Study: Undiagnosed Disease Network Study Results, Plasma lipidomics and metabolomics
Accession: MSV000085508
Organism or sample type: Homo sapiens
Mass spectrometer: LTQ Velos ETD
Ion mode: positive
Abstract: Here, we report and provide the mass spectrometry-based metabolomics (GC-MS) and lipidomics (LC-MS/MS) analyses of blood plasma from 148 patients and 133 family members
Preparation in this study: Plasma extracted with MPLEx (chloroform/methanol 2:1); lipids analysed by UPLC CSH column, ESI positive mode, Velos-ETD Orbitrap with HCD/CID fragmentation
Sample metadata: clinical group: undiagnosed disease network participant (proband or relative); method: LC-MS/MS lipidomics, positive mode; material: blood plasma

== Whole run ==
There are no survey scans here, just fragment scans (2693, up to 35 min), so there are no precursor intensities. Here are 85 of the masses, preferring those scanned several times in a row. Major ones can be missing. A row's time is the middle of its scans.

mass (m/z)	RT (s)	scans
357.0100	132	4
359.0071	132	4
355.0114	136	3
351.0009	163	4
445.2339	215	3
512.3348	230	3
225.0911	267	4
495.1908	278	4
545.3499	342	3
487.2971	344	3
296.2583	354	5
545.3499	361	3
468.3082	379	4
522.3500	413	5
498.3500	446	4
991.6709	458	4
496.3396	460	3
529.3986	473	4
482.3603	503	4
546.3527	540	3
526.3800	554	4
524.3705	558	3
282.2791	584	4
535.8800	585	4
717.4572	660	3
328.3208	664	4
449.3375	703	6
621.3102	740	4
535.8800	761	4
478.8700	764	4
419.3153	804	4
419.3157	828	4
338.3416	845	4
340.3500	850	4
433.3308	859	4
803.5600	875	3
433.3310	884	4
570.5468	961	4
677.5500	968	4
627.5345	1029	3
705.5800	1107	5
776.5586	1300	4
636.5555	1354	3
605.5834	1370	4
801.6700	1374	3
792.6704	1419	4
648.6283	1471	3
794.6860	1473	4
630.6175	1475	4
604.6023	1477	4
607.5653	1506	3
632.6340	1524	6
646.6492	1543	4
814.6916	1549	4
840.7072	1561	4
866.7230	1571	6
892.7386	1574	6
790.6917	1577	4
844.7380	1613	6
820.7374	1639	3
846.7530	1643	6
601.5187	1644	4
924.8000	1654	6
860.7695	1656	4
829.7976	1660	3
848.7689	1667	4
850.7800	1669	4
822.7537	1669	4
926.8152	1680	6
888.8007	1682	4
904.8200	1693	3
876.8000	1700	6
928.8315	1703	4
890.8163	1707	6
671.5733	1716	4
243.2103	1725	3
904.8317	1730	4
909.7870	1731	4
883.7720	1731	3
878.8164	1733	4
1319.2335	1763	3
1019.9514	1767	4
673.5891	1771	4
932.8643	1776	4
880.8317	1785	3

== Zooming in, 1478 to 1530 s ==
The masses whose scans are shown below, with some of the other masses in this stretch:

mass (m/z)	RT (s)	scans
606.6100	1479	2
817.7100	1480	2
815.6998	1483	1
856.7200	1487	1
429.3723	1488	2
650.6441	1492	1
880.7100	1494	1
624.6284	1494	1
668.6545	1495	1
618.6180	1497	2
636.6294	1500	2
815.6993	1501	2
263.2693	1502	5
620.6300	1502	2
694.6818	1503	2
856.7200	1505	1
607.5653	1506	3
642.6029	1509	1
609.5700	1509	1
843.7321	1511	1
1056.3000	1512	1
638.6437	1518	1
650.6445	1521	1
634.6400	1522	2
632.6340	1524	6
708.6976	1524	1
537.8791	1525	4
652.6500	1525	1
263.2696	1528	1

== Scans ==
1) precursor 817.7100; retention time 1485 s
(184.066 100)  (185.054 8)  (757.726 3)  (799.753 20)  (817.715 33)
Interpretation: Best ion formula, uncertain: C47H96N2O6P+. What was isolated is the M+2 isotope of that ion.

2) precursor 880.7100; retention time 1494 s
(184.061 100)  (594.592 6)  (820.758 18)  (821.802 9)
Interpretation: A weak lead: PC O-44:4, C52H98NO7P, [M+H]+. This scan alone may not settle the call.
Peak assignments:
  m/z 184.061 C8H10NO4+

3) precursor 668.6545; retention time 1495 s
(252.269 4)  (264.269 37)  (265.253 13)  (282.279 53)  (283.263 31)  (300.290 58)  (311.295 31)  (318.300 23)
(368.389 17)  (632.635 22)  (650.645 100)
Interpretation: Probably Cer 42:0;O3, C42H85NO4, as [M+H]+.
Peak assignments:
  m/z 252.269 C17H34N+
  m/z 264.269 C18H34N+
  m/z 265.253 C18H33O+
  m/z 282.279 C18H36NO+
  m/z 283.263 C18H35O2+
  m/z 300.290 C18H38NO2+
  m/z 311.295 C20H39O2+
  m/z 318.300 C18H40NO3+
  m/z 368.389 C24H50NO+
  m/z 632.635 C42H82NO2+
  m/z 650.645 C42H84NO3+

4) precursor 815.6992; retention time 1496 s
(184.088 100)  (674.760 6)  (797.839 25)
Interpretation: A weak lead: PE-Cer 45:1;O2, C47H95N2O6P, [M+H]+. This scan alone may not settle the call.

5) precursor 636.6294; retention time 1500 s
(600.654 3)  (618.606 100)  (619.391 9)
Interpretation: Reads as inorganic or metal-containing ion. This scan alone may not settle the call.

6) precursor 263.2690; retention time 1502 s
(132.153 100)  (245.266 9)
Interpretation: Best ion formula, uncertain: C14H35N2O2+. This scan alone may not settle the call. Much of the strong signal is not assigned to this ion.

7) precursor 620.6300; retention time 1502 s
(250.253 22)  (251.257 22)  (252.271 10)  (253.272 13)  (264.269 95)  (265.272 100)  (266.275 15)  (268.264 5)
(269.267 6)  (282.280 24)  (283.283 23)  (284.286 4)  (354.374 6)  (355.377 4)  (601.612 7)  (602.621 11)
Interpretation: Reads as inorganic or metal-containing ion. This scan alone may not settle the call.

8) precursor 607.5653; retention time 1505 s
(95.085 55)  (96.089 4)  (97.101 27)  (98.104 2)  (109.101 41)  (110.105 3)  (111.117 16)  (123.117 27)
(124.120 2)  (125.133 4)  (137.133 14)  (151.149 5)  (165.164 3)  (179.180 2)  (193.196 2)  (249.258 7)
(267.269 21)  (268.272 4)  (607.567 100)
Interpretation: Composition C39H75O4+; not identified further. Class: Glycerolipids.
Peak assignments:
  m/z 95.085 C7H11+
  m/z 97.101 C7H13+
  m/z 109.101 C8H13+
  m/z 111.117 C8H15+
  m/z 123.117 C9H15+
  m/z 125.133 C9H17+
  m/z 137.133 C10H17+
  m/z 151.149 C11H19+
  m/z 165.164 C12H21+
  m/z 249.258 C18H33+
  m/z 267.269 C18H35O+
  m/z 607.567 C39H75O4+ (precursor)

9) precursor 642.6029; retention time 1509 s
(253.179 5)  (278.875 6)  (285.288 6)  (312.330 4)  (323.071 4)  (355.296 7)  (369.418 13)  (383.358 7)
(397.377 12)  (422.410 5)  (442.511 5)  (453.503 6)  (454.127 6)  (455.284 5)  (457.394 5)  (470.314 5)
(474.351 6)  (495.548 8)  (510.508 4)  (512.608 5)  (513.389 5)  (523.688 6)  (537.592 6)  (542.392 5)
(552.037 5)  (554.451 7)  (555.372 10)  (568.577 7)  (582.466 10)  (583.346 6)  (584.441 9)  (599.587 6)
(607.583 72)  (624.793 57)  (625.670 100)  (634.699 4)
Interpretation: Best ion formula, uncertain: C39H80NO5+. Much of the strong signal is not assigned to this ion.

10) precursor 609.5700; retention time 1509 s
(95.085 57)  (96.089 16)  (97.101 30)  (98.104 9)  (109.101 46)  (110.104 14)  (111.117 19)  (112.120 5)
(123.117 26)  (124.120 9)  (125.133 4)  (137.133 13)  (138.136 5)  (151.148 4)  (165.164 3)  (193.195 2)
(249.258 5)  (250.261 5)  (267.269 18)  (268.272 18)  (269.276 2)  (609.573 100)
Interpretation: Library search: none. Formula candidates: C41H73N2O+, score 0.09. By mass alone: 151.148 C11H19+, 137.133 C10H17+, 125.133 C9H17+, 123.117 C9H15+, 111.117 C8H15+, 109.101 C8H13+, 97.101 C7H13+, 95.085 C7H11+.

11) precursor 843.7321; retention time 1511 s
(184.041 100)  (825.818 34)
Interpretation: Composition C49H100N2O6P+; not identified further. This scan alone may not settle the call.

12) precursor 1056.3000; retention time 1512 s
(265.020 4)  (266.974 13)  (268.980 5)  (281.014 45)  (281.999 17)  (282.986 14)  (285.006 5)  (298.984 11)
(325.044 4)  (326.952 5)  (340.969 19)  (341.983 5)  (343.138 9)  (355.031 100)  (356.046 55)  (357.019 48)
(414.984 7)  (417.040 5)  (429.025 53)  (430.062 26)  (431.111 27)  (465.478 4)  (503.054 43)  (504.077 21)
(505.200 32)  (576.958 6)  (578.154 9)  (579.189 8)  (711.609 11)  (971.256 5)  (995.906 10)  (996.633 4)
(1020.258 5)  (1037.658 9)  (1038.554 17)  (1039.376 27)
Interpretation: Reads as siloxane background ion. This scan alone may not settle the call.

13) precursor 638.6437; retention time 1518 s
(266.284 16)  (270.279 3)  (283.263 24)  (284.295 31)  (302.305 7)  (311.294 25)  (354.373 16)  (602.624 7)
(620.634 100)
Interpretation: Probably Cer 41:0;O2, C41H83NO3, as [M+H]+.
Peak assignments:
  m/z 266.284 C18H36N+
  m/z 283.263 C18H35O2+
  m/z 284.295 C18H38NO+
  m/z 302.305 C18H40NO2+
  m/z 311.294 C20H39O2+
  m/z 354.373 C23H48NO+
  m/z 602.624 C41H80NO+
  m/z 620.634 C41H82NO2+

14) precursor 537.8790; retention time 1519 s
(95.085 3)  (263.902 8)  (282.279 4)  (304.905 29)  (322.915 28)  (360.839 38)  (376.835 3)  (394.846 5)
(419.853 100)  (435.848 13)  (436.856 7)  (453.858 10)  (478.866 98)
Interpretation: Reads as inorganic or metal-containing ion.

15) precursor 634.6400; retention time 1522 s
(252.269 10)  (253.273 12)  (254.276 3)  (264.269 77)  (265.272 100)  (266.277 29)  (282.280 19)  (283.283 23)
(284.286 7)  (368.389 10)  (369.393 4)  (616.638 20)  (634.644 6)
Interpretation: Composition C42H82NO2+; not identified further. What was isolated is the M+2 isotope of that ion.

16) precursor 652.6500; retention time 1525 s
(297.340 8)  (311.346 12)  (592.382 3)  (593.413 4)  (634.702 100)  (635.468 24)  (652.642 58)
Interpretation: Best ion formula, uncertain: C42H84NO3+. What was isolated is the M+2 isotope of that ion.

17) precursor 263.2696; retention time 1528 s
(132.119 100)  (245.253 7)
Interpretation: Best ion formula, uncertain: C14H35N2O2+. This scan alone may not settle the call. Much of the strong signal is not assigned to this ion.

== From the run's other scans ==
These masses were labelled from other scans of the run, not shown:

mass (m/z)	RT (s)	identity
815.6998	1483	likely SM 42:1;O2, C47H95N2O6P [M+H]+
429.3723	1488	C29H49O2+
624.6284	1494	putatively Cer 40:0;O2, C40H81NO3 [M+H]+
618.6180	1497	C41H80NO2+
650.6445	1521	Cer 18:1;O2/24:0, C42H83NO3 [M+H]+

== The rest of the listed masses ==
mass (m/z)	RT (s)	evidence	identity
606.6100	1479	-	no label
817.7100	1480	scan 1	perhaps an isotope peak of C47H96N2O6P+
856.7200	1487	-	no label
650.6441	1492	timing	probably [M+H-H2O]+ of the molecule that gives 668.6545 (likely Cer 42:0;O3)
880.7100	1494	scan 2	tentatively PC O-44:4, C52H98NO7P [M+H]+
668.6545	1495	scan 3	likely Cer 42:0;O3, C42H85NO4 [M+H]+
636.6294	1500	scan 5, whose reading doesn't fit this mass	no label
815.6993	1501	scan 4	tentatively PE-Cer 45:1;O2, C47H95N2O6P [M+H]+
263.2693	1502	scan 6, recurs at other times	tentatively C14H35N2O2+ (the spectrum may be mixed) (perhaps background, or a peak's tail)
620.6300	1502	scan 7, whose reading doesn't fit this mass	no label
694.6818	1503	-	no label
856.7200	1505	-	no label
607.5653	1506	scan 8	C39H75O4+
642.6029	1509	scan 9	tentatively C39H80NO5+ (the spectrum may be mixed)
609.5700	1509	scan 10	no label
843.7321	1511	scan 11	probably C49H100N2O6P+
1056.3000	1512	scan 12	probably a siloxane background ion
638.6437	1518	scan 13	likely Cer 41:0;O2, C41H83NO3 [M+H]+
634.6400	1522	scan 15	perhaps an isotope peak of C42H82NO2+
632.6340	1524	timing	probably [M+H-H2O]+ of the molecule that gives 650.6445 (Cer 18:1;O2/24:0)
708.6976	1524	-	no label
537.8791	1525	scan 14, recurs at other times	probably an inorganic or metal-containing ion (perhaps background, or a peak's tail)
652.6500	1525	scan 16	perhaps an isotope peak of C42H84NO3+
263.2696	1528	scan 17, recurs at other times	tentatively C14H35N2O2+ (the spectrum may be mixed) (perhaps background, or a peak's tail)

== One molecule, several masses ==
- At 1495 s, 2 masses probably come from one molecule, likely Cer 42:0;O3 (C42H85NO4): 668.6545 [M+H]+ and 650.6441 [M+H-H2O]+.
- At 1521 s, 2 masses probably come from one molecule, Cer 18:1;O2/24:0 (C42H83NO3): 650.6445 [M+H]+ and 632.6340 [M+H-H2O]+.